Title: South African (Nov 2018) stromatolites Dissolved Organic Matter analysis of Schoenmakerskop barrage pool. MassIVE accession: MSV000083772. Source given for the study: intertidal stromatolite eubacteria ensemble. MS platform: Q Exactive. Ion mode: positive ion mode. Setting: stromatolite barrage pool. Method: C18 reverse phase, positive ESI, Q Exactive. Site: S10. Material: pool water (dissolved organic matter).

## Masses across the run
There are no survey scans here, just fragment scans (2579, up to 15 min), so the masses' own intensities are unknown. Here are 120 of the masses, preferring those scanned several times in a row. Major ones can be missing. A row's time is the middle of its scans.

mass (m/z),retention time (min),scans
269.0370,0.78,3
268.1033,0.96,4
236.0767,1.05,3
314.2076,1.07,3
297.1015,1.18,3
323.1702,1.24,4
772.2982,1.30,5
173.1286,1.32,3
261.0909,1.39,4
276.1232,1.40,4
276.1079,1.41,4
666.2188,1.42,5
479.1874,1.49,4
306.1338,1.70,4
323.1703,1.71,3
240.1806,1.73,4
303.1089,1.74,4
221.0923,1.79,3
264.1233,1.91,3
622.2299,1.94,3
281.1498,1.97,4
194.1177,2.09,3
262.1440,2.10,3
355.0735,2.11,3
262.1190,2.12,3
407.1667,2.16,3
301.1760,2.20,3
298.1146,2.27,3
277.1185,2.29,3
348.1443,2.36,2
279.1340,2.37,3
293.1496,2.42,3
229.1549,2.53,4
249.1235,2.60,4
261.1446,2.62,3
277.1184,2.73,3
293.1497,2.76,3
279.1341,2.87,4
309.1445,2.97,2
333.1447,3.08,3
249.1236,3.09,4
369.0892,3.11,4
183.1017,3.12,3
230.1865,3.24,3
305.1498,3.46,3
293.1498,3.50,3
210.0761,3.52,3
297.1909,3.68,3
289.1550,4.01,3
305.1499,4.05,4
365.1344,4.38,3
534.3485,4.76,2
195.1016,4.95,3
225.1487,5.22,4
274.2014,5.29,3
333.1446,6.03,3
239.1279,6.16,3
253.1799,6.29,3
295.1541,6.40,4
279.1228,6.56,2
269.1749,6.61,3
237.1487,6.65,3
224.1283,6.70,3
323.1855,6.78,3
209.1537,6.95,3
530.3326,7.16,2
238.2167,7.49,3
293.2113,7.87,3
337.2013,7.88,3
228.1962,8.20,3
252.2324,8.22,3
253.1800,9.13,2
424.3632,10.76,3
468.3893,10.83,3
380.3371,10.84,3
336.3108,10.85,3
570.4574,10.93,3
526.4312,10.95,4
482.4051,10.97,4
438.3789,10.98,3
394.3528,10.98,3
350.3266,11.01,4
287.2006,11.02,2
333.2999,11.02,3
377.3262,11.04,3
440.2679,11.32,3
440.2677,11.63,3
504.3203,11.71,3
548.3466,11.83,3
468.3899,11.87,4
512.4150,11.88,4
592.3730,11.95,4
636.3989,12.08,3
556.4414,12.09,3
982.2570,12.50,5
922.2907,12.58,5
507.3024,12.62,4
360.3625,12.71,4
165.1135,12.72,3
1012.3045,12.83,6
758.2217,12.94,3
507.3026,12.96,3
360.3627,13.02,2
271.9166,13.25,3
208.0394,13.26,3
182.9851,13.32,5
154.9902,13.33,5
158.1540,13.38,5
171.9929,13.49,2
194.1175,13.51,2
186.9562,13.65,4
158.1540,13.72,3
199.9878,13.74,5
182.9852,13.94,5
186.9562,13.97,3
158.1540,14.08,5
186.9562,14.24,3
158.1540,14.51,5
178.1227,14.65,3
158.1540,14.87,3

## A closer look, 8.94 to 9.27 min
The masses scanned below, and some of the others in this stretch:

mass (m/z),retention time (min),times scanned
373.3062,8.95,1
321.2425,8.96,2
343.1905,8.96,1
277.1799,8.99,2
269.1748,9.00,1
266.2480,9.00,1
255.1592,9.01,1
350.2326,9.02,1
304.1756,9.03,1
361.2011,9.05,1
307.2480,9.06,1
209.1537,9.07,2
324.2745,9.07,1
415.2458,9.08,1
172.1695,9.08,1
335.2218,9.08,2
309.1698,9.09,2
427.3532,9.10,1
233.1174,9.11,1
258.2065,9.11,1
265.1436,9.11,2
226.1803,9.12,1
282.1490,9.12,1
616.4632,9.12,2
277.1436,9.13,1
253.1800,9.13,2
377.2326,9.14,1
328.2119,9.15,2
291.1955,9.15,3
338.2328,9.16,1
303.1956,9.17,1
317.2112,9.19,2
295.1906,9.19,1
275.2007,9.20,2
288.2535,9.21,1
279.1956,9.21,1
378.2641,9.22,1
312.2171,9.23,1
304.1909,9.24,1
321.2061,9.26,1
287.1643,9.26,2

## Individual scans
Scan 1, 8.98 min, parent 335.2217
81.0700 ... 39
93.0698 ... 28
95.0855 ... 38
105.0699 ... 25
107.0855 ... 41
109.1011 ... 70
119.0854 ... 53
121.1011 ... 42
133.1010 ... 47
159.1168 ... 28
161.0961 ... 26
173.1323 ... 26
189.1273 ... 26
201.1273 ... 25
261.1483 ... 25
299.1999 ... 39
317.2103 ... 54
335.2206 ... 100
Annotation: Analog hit: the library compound | CC1=C(CCC(C)CC(=O)O)C2(C)CCCC(C)(C)C2C(=O)C1 | [M+H]+ | delta +13.9793 | +O -H2. Ion C20H31O4+, neutral C20H30O4. The formula is firmer than the structure.
Assigned peaks:
- m/z 81.0700 C6H9+
- m/z 93.0698 C7H9+
- m/z 95.0855 C7H11+
- m/z 105.0699 C8H9+
- m/z 107.0855 C8H11+
- m/z 109.1011 C8H13+
- m/z 119.0854 C9H11+
- m/z 133.1010 C10H13+
- m/z 159.1168 C12H15+ (loss of C8H16O4)
- m/z 161.0961 C11H13O+ (loss of C9H18O3)
- m/z 173.1323 C13H17+ (loss of C7H14O4)
- m/z 189.1273 C13H17O+ (loss of C7H14O3)
- m/z 201.1273 C14H17O+ (loss of C6H14O3)
- m/z 261.1483 C16H21O3+ (loss of C4H10O)
- m/z 299.1999 C20H27O2+ (loss of 2 H2O)
- m/z 317.2103 C20H29O3+ (loss of H2O)
- m/z 335.2206 precursor

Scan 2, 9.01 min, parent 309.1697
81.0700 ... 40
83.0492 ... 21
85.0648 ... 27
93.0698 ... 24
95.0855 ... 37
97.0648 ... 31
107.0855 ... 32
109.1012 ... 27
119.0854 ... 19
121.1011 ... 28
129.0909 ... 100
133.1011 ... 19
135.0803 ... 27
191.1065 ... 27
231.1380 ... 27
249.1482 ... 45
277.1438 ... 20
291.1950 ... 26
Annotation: Ion formula C17H25O5+; adduct and structure open.
Assigned peaks:
- m/z 81.0700 C6H9+
- m/z 83.0492 C5H7O+
- m/z 85.0648 C5H9O+
- m/z 93.0698 C7H9+
- m/z 95.0855 C7H11+
- m/z 97.0648 C6H9O+
- m/z 107.0855 C8H11+
- m/z 109.1012 C8H13+
- m/z 119.0854 C9H11+ (loss of C8H14O5)
- m/z 129.0909 C7H13O2+ (loss of C10H12O3)
- m/z 133.1011 C10H13+ (loss of C7H12O5)
- m/z 135.0803 C9H11O+ (loss of C8H14O4)
- m/z 191.1065 C12H15O2+ (loss of C5H10O3)
- m/z 231.1380 C15H19O2+ (loss of C2H6O3)
- m/z 249.1482 C15H21O3+ (loss of C2H4O2)
- m/z 277.1438 C16H21O4+ (loss of CH4O)

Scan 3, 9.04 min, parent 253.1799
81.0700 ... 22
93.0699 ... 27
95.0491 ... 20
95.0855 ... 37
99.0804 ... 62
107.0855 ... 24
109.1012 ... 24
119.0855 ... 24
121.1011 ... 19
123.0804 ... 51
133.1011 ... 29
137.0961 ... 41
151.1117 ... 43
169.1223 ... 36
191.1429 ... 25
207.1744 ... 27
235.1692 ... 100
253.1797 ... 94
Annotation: Ion formula C15H25O3+; adduct and structure open.
Assigned peaks:
- m/z 81.0700 C6H9+ (loss of C9H16O3)
- m/z 93.0699 C7H9+ (loss of C8H16O3)
- m/z 95.0491 C6H7O+ (loss of C9H18O2)
- m/z 95.0855 C7H11+ (loss of C8H14O3)
- m/z 99.0804 C6H11O+ (loss of C9H14O2)
- m/z 107.0855 C8H11+ (loss of C7H14O3)
- m/z 109.1012 C8H13+ (loss of C7H12O3)
- m/z 119.0855 C9H11+ (loss of C6H14O3)
- m/z 123.0804 C8H11O+ (loss of C7H14O2)
- m/z 133.1011 C10H13+ (loss of C5H12O3)
- m/z 137.0961 C9H13O+ (loss of C6H12O2)
- m/z 151.1117 C10H15O+ (loss of C5H10O2)
- m/z 169.1223 C10H17O2+ (loss of C5H8O)
- m/z 191.1429 C13H19O+ (loss of C2H6O2)
- m/z 207.1744 C14H23O+ (loss of CH2O2)
- m/z 235.1692 C15H23O2+ (loss of H2O)
- m/z 253.1797 precursor

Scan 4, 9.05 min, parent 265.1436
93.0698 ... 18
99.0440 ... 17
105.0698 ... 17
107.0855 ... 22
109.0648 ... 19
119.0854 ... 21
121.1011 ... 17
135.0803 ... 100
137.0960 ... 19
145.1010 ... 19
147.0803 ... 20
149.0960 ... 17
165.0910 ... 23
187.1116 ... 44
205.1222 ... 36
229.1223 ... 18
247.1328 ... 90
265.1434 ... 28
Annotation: Ion formula C15H21O4+; adduct and structure open.
Assigned peaks:
- m/z 93.0698 C7H9+ (loss of C8H12O4)
- m/z 99.0440 C5H7O2+ (loss of C10H14O2)
- m/z 105.0698 C8H9+ (loss of C7H12O4)
- m/z 107.0855 C8H11+ (loss of C7H10O4)
- m/z 109.0648 C7H9O+ (loss of C8H12O3)
- m/z 119.0854 C9H11+ (loss of C6H10O4)
- m/z 135.0803 C9H11O+ (loss of C6H10O3)
- m/z 137.0960 C9H13O+ (loss of C6H8O3)
- m/z 145.1010 C11H13+ (loss of C4H8O4)
- m/z 147.0803 C10H11O+ (loss of C5H10O3)
- m/z 149.0960 C10H13O+ (loss of C5H8O3)
- m/z 165.0910 C10H13O2+ (loss of C5H8O2)
- m/z 187.1116 C13H15O+ (loss of C2H6O3)
- m/z 205.1222 C13H17O2+ (loss of C2H4O2)
- m/z 229.1223 C15H17O2+ (loss of 2 H2O)
- m/z 247.1328 C15H19O3+ (loss of H2O)
- m/z 265.1434 precursor

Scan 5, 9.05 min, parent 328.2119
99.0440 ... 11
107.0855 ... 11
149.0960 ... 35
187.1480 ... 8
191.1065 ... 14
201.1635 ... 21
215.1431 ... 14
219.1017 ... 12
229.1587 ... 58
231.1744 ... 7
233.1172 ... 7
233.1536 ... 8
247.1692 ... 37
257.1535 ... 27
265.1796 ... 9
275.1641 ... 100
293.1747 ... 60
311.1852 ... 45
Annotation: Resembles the [M+NH4]+ spectrum of Isolactarorufin (CC1(C)CC2C(C1)C(C)(O)C13CC1(COC3=O)C2O, m/z 284.1856); the precursor differs by +C2H4O. Likely C17H26O5, observed as [M+NH4]+. The link is tentative.
Assigned peaks:
- m/z 99.0440 C5H7O2+
- m/z 107.0855 C8H11+
- m/z 149.0960 C10H13O+ (loss of C7H17NO4)
- m/z 215.1431 C15H19O+
- m/z 229.1587 C16H21O+
- m/z 233.1536 C15H21O2+
- m/z 247.1692 C16H23O2+
- m/z 257.1535 C17H21O2+
- m/z 265.1796 C16H25O3+ (loss of CH5NO2)
- m/z 275.1641 C17H23O3+ (loss of 2 H2O + NH3)
- m/z 293.1747 C17H25O4+ (loss of H2O + NH3)
- m/z 311.1852 C17H27O5+ (loss of NH3)

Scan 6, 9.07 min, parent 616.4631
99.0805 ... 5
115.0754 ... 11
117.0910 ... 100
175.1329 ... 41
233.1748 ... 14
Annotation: [M+NH4]+ of C30H62O11: PPG (10), CC(O)COC(C)COC(C)COC(C)COC(C)COC(C)COC(C)COC(C)COC(C)COC(C)CO, or an isomer much like it. Likely class: Organooxygen compounds.
Assigned peaks:
- m/z 99.0805 C6H11O+
- m/z 115.0754 C6H11O2+
- m/z 117.0910 C6H13O2+
- m/z 175.1329 C9H19O3+
- m/z 233.1748 C12H25O4+
Structure candidates for C30H62O11 [M+NH4]+, most likely first:
- PPG (10), CC(O)COC(C)COC(C)COC(C)COC(C)COC(C)COC(C)COC(C)COC(C)COC(C)CO (48%)
- CC(O)COC(C)COC(C)COC(C)COC(C)COCC(C)OCC(C)OCC(C)OCC(C)OCC(C)O (10%)
- none of these (42%)

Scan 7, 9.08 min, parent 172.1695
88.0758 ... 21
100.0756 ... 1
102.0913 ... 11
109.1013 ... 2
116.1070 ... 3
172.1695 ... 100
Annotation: Ion C10H22NO+, likely [M+H]+ of C10H21NO; structure open.
Assigned peaks:
- m/z 88.0758 C4H10NO+ (loss of C6H12)
- m/z 100.0756 C5H10NO+ (loss of C5H12)
- m/z 102.0913 C5H12NO+ (loss of C5H10)
- m/z 109.1013 C8H13+
- m/z 116.1070 C6H14NO+ (loss of C4H8)
- m/z 172.1695 precursor
Structure candidates for C10H21NO [M+H]+, most likely first:
- Decanamide, CCCCCCCCCC(N)=O (20%)
- none of these (80%)

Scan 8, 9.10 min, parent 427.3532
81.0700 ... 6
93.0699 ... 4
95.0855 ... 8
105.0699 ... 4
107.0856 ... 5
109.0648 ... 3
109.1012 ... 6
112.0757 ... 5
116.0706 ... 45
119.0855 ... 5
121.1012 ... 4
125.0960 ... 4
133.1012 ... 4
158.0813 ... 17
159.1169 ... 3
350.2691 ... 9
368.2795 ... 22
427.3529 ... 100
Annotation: Ion formula C24H47N2O4+; adduct and structure open.
Assigned peaks:
- m/z 81.0700 C6H9+
- m/z 93.0699 C7H9+
- m/z 95.0855 C7H11+
- m/z 105.0699 C8H9+
- m/z 107.0856 C8H11+
- m/z 109.0648 C7H9O+
- m/z 109.1012 C8H13+
- m/z 112.0757 C6H10NO+
- m/z 116.0706 C5H10NO2+
- m/z 119.0855 C9H11+
- m/z 125.0960 C8H13O+
- m/z 133.1012 C10H13+
- m/z 158.0813 C7H12NO3+
- m/z 159.1169 C12H15+
- m/z 350.2691 C21H36NO3+
- m/z 368.2795 C21H38NO4+ (loss of C3H9N)
- m/z 427.3529 precursor

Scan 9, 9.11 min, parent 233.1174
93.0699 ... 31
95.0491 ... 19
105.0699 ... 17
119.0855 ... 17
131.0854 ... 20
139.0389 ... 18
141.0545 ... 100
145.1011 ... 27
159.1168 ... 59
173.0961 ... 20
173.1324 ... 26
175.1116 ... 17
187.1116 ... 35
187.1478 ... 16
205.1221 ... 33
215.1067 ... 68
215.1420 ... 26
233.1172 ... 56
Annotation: Ion formula C14H17O3+; adduct and structure open.
Assigned peaks:
- m/z 93.0699 C7H9+ (loss of C7H8O3)
- m/z 95.0491 C6H7O+ (loss of C8H10O2)
- m/z 105.0699 C8H9+ (loss of C6H8O3)
- m/z 119.0855 C9H11+ (loss of C5H6O3)
- m/z 131.0854 C10H11+ (loss of C4H6O3)
- m/z 139.0389 C7H7O3+ (loss of C7H10)
- m/z 141.0545 C7H9O3+ (loss of C7H8)
- m/z 145.1011 C11H13+ (loss of C3H4O3)
- m/z 159.1168 C12H15+ (loss of C2H2O3)
- m/z 173.0961 C12H13O+ (loss of C2H4O2)
- m/z 175.1116 C12H15O+ (loss of C2H2O2)
- m/z 187.1116 C13H15O+ (loss of CH2O2)
- m/z 205.1221 C13H17O2+ (loss of CO)
- m/z 215.1067 C14H15O2+ (loss of H2O)
- m/z 233.1172 precursor

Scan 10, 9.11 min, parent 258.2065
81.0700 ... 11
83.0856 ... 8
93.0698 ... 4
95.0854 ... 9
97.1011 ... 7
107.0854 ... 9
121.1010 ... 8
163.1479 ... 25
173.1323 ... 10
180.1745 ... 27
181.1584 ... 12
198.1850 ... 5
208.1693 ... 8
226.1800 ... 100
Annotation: Ion formula C14H28NO3+; adduct and structure open. Likely class: Fatty Acyls.
Assigned peaks:
- m/z 81.0700 C6H9+ (loss of C8H19NO3)
- m/z 83.0856 C6H11+ (loss of C8H17NO3)
- m/z 93.0698 C7H9+
- m/z 95.0854 C7H11+ (loss of C7H17NO3)
- m/z 97.1011 C7H13+ (loss of C7H15NO3)
- m/z 107.0854 C8H11+
- m/z 163.1479 C12H19+
- m/z 173.1323 C13H17+
- m/z 180.1745 C12H22N+ (loss of C2H6O3)
- m/z 181.1584 C12H21O+ (loss of C2H7NO2)
- m/z 198.1850 C12H24NO+ (loss of C2H4O2)
- m/z 208.1693 C13H22NO+
- m/z 226.1800 C13H24NO2+ (loss of CH4O)

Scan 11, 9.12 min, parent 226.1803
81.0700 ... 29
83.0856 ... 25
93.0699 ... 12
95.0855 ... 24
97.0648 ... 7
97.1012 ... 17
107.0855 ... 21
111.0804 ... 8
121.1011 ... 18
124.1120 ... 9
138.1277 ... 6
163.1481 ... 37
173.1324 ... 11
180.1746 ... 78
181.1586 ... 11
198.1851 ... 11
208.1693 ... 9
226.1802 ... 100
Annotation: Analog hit: Brassylic acid | O=C(O)CCCCCCCCCCCC(=O)O | [M+H-H2O]+ | delta -0.9840 | +HN -O. Ion formula C13H24NO2+. Reads as O replaced by NH (such as acid to amide). The scaffold is a hypothesis.
Assigned peaks:
- m/z 81.0700 C6H9+ (loss of C7H15NO2)
- m/z 83.0856 C6H11+ (loss of C7H13NO2)
- m/z 93.0699 C7H9+ (loss of C6H15NO2)
- m/z 95.0855 C7H11+ (loss of C6H13NO2)
- m/z 97.0648 C6H9O+ (loss of C7H15NO)
- m/z 97.1012 C7H13+ (loss of C6H11NO2)
- m/z 107.0855 C8H11+ (loss of C5H13NO2)
- m/z 111.0804 C7H11O+ (loss of C6H13NO)
- m/z 124.1120 C8H14N+ (loss of C5H10O2)
- m/z 138.1277 C9H16N+ (loss of C4H8O2)
- m/z 163.1481 C12H19+ (loss of CH5NO2)
- m/z 173.1324 C13H17+ (loss of 2 H2O + NH3)
- m/z 180.1746 C12H22N+ (loss of CH2O2)
- m/z 181.1586 C12H21O+ (loss of CH3NO)
- m/z 208.1693 C13H22NO+ (loss of H2O)
- m/z 226.1802 precursor

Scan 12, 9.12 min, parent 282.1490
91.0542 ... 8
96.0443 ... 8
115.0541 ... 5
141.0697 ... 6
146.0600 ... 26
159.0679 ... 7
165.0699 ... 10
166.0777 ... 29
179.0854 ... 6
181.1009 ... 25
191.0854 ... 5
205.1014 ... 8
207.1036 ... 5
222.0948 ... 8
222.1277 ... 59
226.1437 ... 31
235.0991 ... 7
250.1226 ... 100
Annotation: Ion formula C18H20NO2+; adduct and structure open.
Assigned peaks:
- m/z 91.0542 C7H7+ (loss of C11H13NO2)
- m/z 96.0443 C5H6NO+ (loss of C13H14O)
- m/z 115.0541 C9H7+ (loss of C9H13NO2)
- m/z 141.0697 C11H9+ (loss of C7H11NO2)
- m/z 146.0600 C9H8NO+ (loss of C9H12O)
- m/z 165.0699 C13H9+ (loss of C5H11NO2)
- m/z 166.0777 C13H10+•
- m/z 179.0854 C14H11+ (loss of C4H9NO2)
- m/z 181.1009 C14H13+ (loss of C4H7NO2)
- m/z 191.0854 C15H11+ (loss of C3H9NO2)
- m/z 205.1014 C16H13+ (loss of C2H7NO2)
- m/z 222.1277 C16H16N+ (loss of C2H4O2)
- m/z 250.1226 C17H16NO+ (loss of CH4O)

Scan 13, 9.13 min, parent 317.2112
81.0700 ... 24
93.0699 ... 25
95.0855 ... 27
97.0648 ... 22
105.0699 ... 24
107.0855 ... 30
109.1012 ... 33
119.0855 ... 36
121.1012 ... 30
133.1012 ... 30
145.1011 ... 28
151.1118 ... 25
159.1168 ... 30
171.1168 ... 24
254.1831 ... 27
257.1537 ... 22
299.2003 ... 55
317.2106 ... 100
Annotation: Ion formula C20H29O3+; adduct and structure open.
Assigned peaks:
- m/z 81.0700 C6H9+
- m/z 93.0699 C7H9+
- m/z 95.0855 C7H11+
- m/z 97.0648 C6H9O+
- m/z 105.0699 C8H9+
- m/z 107.0855 C8H11+
- m/z 109.1012 C8H13+
- m/z 119.0855 C9H11+ (loss of C11H18O3)
- m/z 133.1012 C10H13+ (loss of C10H16O3)
- m/z 145.1011 C11H13+ (loss of C9H16O3)
- m/z 151.1118 C10H15O+ (loss of C10H14O2)
- m/z 159.1168 C12H15+ (loss of C8H14O3)
- m/z 171.1168 C13H15+ (loss of C7H14O3)
- m/z 257.1537 C17H21O2+ (loss of C3H8O)
- m/z 299.2003 C20H27O2+ (loss of H2O)
- m/z 317.2106 precursor

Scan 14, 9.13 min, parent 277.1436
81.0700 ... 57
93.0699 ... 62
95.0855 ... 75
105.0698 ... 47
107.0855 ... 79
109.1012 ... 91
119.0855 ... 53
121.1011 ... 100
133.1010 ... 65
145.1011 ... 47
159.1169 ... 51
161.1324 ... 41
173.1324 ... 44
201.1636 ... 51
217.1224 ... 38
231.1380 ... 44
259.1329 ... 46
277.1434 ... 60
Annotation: Ion formula C16H21O4+; adduct and structure open.
Assigned peaks:
- m/z 81.0700 C6H9+ (loss of C10H12O4)
- m/z 93.0699 C7H9+ (loss of C9H12O4)
- m/z 95.0855 C7H11+ (loss of C9H10O4)
- m/z 105.0698 C8H9+ (loss of C8H12O4)
- m/z 107.0855 C8H11+ (loss of C8H10O4)
- m/z 109.1012 C8H13+ (loss of C8H8O4)
- m/z 119.0855 C9H11+ (loss of C7H10O4)
- m/z 133.1010 C10H13+ (loss of C6H8O4)
- m/z 145.1011 C11H13+ (loss of C5H8O4)
- m/z 159.1169 C12H15+ (loss of C4H6O4)
- m/z 161.1324 C12H17+ (loss of C4H4O4)
- m/z 173.1324 C13H17+ (loss of C3H4O4)
- m/z 217.1224 C14H17O2+ (loss of C2H4O2)
- m/z 231.1380 C15H19O2+ (loss of CH2O2)
- m/z 259.1329 C16H19O3+ (loss of H2O)
- m/z 277.1434 precursor

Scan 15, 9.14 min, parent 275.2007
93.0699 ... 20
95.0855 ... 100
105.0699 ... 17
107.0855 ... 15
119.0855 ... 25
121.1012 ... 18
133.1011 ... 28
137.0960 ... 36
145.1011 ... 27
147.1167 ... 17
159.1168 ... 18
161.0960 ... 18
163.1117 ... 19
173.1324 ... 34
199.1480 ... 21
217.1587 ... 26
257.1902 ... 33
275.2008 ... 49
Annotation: Ion formula C18H27O2+; adduct and structure open.
Assigned peaks:
- m/z 93.0699 C7H9+ (loss of C11H18O2)
- m/z 95.0855 C7H11+ (loss of C11H16O2)
- m/z 105.0699 C8H9+ (loss of C10H18O2)
- m/z 107.0855 C8H11+ (loss of C10H16O2)
- m/z 119.0855 C9H11+ (loss of C9H16O2)
- m/z 133.1011 C10H13+ (loss of C8H14O2)
- m/z 137.0960 C9H13O+ (loss of C9H14O)
- m/z 145.1011 C11H13+ (loss of C7H14O2)
- m/z 147.1167 C11H15+ (loss of C7H12O2)
- m/z 159.1168 C12H15+ (loss of C6H12O2)
- m/z 161.0960 C11H13O+ (loss of C7H14O)
- m/z 163.1117 C11H15O+ (loss of C7H12O)
- m/z 173.1324 C13H17+ (loss of C5H10O2)
- m/z 199.1480 C15H19+ (loss of C3H8O2)
- m/z 217.1587 C15H21O+ (loss of C3H6O)
- m/z 257.1902 C18H25O+ (loss of H2O)
- m/z 275.2008 precursor

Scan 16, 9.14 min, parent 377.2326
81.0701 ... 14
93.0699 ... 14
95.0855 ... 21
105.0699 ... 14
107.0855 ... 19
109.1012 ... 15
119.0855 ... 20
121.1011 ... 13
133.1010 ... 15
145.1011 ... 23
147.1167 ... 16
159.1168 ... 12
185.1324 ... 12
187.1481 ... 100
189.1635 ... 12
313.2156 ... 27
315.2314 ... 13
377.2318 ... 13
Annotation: Ion formula C22H33O5+; adduct and structure open.
Assigned peaks:
- m/z 81.0701 C6H9+
- m/z 93.0699 C7H9+
- m/z 95.0855 C7H11+
- m/z 105.0699 C8H9+
- m/z 107.0855 C8H11+
- m/z 109.1012 C8H13+
- m/z 119.0855 C9H11+
- m/z 133.1010 C10H13+
- m/z 145.1011 C11H13+
- m/z 147.1167 C11H15+
- m/z 159.1168 C12H15+
- m/z 185.1324 C14H17+ (loss of C8H16O5)
- m/z 187.1481 C14H19+ (loss of C8H14O5)
- m/z 189.1635 C14H21+ (loss of C8H12O5)
- m/z 313.2156 C21H29O2+ (loss of CH2O2 + H2O)
- m/z 315.2314 C21H31O2+ (loss of CH2O3)
- m/z 377.2318 precursor

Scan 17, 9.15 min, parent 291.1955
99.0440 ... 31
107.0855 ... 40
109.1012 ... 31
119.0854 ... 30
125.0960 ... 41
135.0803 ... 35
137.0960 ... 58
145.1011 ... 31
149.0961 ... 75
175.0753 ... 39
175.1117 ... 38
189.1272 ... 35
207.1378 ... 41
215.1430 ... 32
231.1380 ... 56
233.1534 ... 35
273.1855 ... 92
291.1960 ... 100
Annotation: Ion formula C18H27O3+; adduct and structure open.
Assigned peaks:
- m/z 99.0440 C5H7O2+ (loss of C13H20O)
- m/z 107.0855 C8H11+ (loss of C10H16O3)
- m/z 109.1012 C8H13+ (loss of C10H14O3)
- m/z 119.0854 C9H11+ (loss of C9H16O3)
- m/z 125.0960 C8H13O+ (loss of C10H14O2)
- m/z 135.0803 C9H11O+ (loss of C9H16O2)
- m/z 137.0960 C9H13O+ (loss of C9H14O2)
- m/z 145.1011 C11H13+ (loss of C7H14O3)
- m/z 149.0961 C10H13O+ (loss of C8H14O2)
- m/z 175.0753 C11H11O2+ (loss of C7H16O)
- m/z 175.1117 C12H15O+ (loss of C6H12O2)
- m/z 189.1272 C13H17O+ (loss of C5H10O2)
- m/z 207.1378 C13H19O2+ (loss of C5H8O)
- m/z 215.1430 C15H19O+ (loss of C3H8O2)
- m/z 231.1380 C15H19O2+ (loss of C3H8O)
- m/z 233.1534 C15H21O2+ (loss of C3H6O)
- m/z 273.1855 C18H25O2+ (loss of H2O)
- m/z 291.1960 precursor

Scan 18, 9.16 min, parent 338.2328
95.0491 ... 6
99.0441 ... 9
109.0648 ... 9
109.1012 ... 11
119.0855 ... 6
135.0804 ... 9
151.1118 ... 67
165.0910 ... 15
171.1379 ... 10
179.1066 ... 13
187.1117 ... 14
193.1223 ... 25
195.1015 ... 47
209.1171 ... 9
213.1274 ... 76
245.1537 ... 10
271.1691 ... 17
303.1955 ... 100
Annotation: Ion C19H32NO4+, likely [M+NH4]+ of C19H28O4; structure open.
Assigned peaks:
- m/z 95.0491 C6H7O+
- m/z 99.0441 C5H7O2+
- m/z 109.0648 C7H9O+
- m/z 109.1012 C8H13+
- m/z 119.0855 C9H11+
- m/z 135.0804 C9H11O+
- m/z 151.1118 C10H15O+ (loss of C9H17NO3)
- m/z 165.0910 C10H13O2+ (loss of C9H19NO2)
- m/z 171.1379 C10H19O2+ (loss of C9H13NO2)
- m/z 179.1066 C11H15O2+ (loss of C8H17NO2)
- m/z 193.1223 C12H17O2+ (loss of C7H15NO2)
- m/z 195.1015 C11H15O3+ (loss of C8H17NO)
- m/z 209.1171 C12H17O3+ (loss of C7H15NO)
- m/z 245.1537 C16H21O2+
- m/z 271.1691 C18H23O2+
- m/z 303.1955 C19H27O3+ (loss of H2O + NH3)

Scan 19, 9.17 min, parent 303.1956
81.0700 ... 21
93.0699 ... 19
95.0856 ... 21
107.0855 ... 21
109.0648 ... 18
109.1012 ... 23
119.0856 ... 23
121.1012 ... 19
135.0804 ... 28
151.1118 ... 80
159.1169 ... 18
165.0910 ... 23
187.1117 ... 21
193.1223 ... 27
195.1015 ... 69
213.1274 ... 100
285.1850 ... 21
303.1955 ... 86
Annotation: Comes out with scan 18, and together they fit one molecule, C19H28O4, as [M+NH4]+ there and [M+H-H2O]+ here. So this ion is probably C19H27O3+.
Assigned peaks:
- m/z 81.0700 C6H9+
- m/z 93.0699 C7H9+
- m/z 95.0856 C7H11+
- m/z 107.0855 C8H11+ (loss of C11H16O3)
- m/z 109.0648 C7H9O+ (loss of C12H18O2)
- m/z 109.1012 C8H13+ (loss of C11H14O3)
- m/z 119.0856 C9H11+ (loss of C10H16O3)
- m/z 135.0804 C9H11O+ (loss of C10H16O2)
- m/z 151.1118 C10H15O+ (loss of C9H12O2)
- m/z 159.1169 C12H15+ (loss of C7H12O3)
- m/z 165.0910 C10H13O2+ (loss of C9H14O)
- m/z 187.1117 C13H15O+ (loss of C6H12O2)
- m/z 193.1223 C12H17O2+ (loss of C7H10O)
- m/z 195.1015 C11H15O3+ (loss of C8H12)
- m/z 213.1274 C15H17O+ (loss of C4H10O2)
- m/z 285.1850 C19H25O2+ (loss of H2O)
- m/z 303.1955 precursor

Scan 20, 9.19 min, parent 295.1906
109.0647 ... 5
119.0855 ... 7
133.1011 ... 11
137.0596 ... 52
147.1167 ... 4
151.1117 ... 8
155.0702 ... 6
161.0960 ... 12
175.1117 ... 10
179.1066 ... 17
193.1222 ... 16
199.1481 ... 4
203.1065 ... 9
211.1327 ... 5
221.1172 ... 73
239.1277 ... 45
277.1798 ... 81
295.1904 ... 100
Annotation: Ion C17H27O4+, likely [M+H]+ of C17H26O4; structure open.
Assigned peaks:
- m/z 109.0647 C7H9O+ (loss of C10H18O3)
- m/z 119.0855 C9H11+ (loss of C8H16O4)
- m/z 133.1011 C10H13+ (loss of C7H14O4)
- m/z 137.0596 C8H9O2+ (loss of C9H18O2)
- m/z 147.1167 C11H15+ (loss of C6H12O4)
- m/z 151.1117 C10H15O+ (loss of C7H12O3)
- m/z 155.0702 C8H11O3+ (loss of C9H16O)
- m/z 161.0960 C11H13O+ (loss of C6H14O3)
- m/z 175.1117 C12H15O+ (loss of C5H12O3)
- m/z 179.1066 C11H15O2+ (loss of C6H12O2)
- m/z 193.1222 C12H17O2+ (loss of C5H10O2)
- m/z 199.1481 C15H19+
- m/z 211.1327 C12H19O3+ (loss of C5H8O)
- m/z 221.1172 C13H17O3+ (loss of C4H10O)
- m/z 239.1277 C13H19O4+ (loss of C4H8)
- m/z 277.1798 C17H25O3+ (loss of H2O)
- m/z 295.1904 precursor
Structure candidates for C17H26O4 [M+H]+, most likely first:
- CC(C)(C)C1=CC(O)(CCC(=O)O)C=C(C(C)(C)C)C1=O (15%)
- none of these (85%)

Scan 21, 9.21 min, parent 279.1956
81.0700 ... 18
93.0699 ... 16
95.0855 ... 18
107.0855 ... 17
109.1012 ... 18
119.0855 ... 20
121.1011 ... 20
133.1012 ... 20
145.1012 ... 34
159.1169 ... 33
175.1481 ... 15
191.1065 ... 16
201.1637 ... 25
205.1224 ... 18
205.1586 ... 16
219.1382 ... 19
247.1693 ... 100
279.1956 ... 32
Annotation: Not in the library, but it fragments like Methyl jasmonate (CCC=CCC1C(=O)CCC1CC(=O)OC) offset by +54.0470 = +C4H6. Formula C17H26O3, [M+H]+. The formula is firmer than the structure.
Assigned peaks:
- m/z 81.0700 C6H9+ (loss of C11H18O3)
- m/z 93.0699 C7H9+ (loss of C10H18O3)
- m/z 95.0855 C7H11+ (loss of C10H16O3)
- m/z 107.0855 C8H11+ (loss of C9H16O3)
- m/z 109.1012 C8H13+ (loss of C9H14O3)
- m/z 119.0855 C9H11+ (loss of C8H16O3)
- m/z 133.1012 C10H13+ (loss of C7H14O3)
- m/z 145.1012 C11H13+ (loss of C6H14O3)
- m/z 159.1169 C12H15+ (loss of C5H12O3)
- m/z 175.1481 C13H19+ (loss of C4H8O3)
- m/z 191.1065 C12H15O2+ (loss of C5H12O)
- m/z 201.1637 C15H21+ (loss of C2H6O3)
- m/z 205.1224 C13H17O2+ (loss of C4H10O)
- m/z 205.1586 C14H21O+ (loss of C3H6O2)
- m/z 219.1382 C14H19O2+ (loss of C3H8O)
- m/z 247.1693 C16H23O2+ (loss of CH4O)
- m/z 279.1956 precursor

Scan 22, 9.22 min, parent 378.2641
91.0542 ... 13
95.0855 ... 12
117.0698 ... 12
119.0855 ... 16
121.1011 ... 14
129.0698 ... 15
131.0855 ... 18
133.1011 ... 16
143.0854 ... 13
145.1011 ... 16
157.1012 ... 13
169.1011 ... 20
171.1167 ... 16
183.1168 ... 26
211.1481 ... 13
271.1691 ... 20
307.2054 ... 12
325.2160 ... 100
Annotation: Tentative: Iloprost (C22H32O4, [M+NH4]+), CC#CCC(C)C(O)C=CC1C(O)CC2CC(=CCCCC(=O)O)CC21, or a close isomer. (Lipids and lipid-like molecules > Fatty Acyls).
Assigned peaks:
- m/z 91.0542 C7H7+
- m/z 95.0855 C7H11+
- m/z 117.0698 C9H9+
- m/z 119.0855 C9H11+
- m/z 129.0698 C10H9+
- m/z 131.0855 C10H11+
- m/z 133.1011 C10H13+
- m/z 143.0854 C11H11+
- m/z 145.1011 C11H13+
- m/z 157.1012 C12H13+
- m/z 169.1011 C13H13+
- m/z 171.1167 C13H15+
- m/z 183.1168 C14H15+
- m/z 307.2054 C22H27O+
- m/z 325.2160 C22H29O2+ (loss of 2 H2O + NH3)

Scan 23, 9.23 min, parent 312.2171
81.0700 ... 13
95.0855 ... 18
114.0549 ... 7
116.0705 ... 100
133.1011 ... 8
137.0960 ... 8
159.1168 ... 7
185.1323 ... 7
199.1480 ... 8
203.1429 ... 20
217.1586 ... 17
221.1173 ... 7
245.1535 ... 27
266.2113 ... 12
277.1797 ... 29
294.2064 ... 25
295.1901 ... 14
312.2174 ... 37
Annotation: Appears at about the same time as scan 20, and the two masses fit one molecule, C17H26O4, as [M+H]+ there and [M+NH4]+ here. The ion is then C17H30NO4+.
Assigned peaks:
- m/z 81.0700 C6H9+
- m/z 95.0855 C7H11+
- m/z 114.0549 C5H8NO2+ (loss of C12H22O2)
- m/z 116.0705 C5H10NO2+ (loss of C12H20O2)
- m/z 133.1011 C10H13+ (loss of C7H17NO4)
- m/z 137.0960 C9H13O+ (loss of C8H17NO3)
- m/z 159.1168 C12H15+
- m/z 185.1323 C14H17+
- m/z 199.1480 C15H19+
- m/z 203.1429 C14H19O+
- m/z 217.1586 C15H21O+
- m/z 245.1535 C16H21O2+
- m/z 266.2113 C16H28NO2+ (loss of CH2O2)
- m/z 277.1797 C17H25O3+ (loss of H2O + NH3)
- m/z 294.2064 C17H28NO3+ (loss of H2O)
- m/z 295.1901 C17H27O4+ (loss of NH3)
- m/z 312.2174 precursor

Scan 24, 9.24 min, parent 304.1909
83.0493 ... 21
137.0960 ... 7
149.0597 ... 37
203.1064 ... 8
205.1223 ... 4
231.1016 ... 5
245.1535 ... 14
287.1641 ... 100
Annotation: Ion formula C18H26NO3+; adduct and structure open.
Assigned peaks:
- m/z 83.0493 C5H7O+
- m/z 137.0960 C9H13O+ (loss of C9H13NO2)
- m/z 149.0597 C9H9O2+ (loss of C9H17NO)
- m/z 203.1064 C13H15O2+ (loss of C5H11NO)
- m/z 205.1223 C13H17O2+ (loss of C5H9NO)
- m/z 231.1016 C14H15O3+ (loss of C4H11N)
- m/z 245.1535 C16H21O2+ (loss of C2H5NO)
- m/z 287.1641 C18H23O3+ (loss of NH3)

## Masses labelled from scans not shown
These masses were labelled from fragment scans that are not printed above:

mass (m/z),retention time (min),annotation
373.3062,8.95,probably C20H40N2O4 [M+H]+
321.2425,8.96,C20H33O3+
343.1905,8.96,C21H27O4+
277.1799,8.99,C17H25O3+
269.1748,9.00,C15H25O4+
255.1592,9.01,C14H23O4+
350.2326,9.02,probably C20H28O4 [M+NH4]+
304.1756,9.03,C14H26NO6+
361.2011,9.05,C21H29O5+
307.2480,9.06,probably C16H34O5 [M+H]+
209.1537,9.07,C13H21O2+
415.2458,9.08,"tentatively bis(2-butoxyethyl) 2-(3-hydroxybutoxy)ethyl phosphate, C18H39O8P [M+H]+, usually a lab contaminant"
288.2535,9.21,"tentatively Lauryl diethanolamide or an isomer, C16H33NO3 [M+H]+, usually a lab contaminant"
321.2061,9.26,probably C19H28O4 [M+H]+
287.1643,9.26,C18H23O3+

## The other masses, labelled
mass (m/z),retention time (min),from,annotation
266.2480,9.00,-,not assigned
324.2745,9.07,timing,probably [M+NH4]+ of the molecule that gives 307.2480 (C16H34O5)
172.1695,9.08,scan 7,probably C10H21NO [M+H]+
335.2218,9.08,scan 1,probably C20H30O4 [M+H]+
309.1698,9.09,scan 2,C17H25O5+
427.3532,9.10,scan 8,C24H47N2O4+
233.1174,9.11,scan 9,C14H17O3+
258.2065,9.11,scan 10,C14H28NO3+
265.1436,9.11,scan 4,C15H21O4+
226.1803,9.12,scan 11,C13H24NO2+
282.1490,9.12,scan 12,C18H20NO2+
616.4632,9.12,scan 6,"PPG (10) or an isomer, C30H62O11 [M+NH4]+, usually a lab contaminant"
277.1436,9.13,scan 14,C16H21O4+
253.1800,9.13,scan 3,C15H25O3+
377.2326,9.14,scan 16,C22H33O5+
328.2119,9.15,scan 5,probably C17H26O5 [M+NH4]+
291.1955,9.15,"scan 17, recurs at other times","C18H27O3+ (perhaps background, or a peak's tail)"
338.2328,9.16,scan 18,probably C19H28O4 [M+NH4]+
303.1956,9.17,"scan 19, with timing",probably [M+H-H2O]+ of the molecule that gives 338.2328 (C19H28O4)
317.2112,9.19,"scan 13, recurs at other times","C20H29O3+ (perhaps background, or a peak's tail)"
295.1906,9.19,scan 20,probably C17H26O4 [M+H]+
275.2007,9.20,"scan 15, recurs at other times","C18H27O2+ (perhaps background, or a peak's tail)"
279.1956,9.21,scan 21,probably C17H26O3 [M+H]+
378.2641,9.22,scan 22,"tentatively Iloprost or an isomer, C22H32O4 [M+NH4]+"
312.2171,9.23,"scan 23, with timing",probably [M+NH4]+ of the molecule that gives 295.1906 (C17H26O4)
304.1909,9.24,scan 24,C18H26NO3+

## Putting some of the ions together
- At 9.06 min, 2 masses probably come from one molecule, C16H34O5: 307.2480 [M+H]+ and 324.2745 [M+NH4]+.
- At 9.16 min, 2 masses probably come from one molecule, C19H28O4: 338.2328 [M+NH4]+ and 303.1956 [M+H-H2O]+.
- At 9.19 min, 2 masses probably come from one molecule, C17H26O4: 295.1906 [M+H]+ and 312.2171 [M+NH4]+.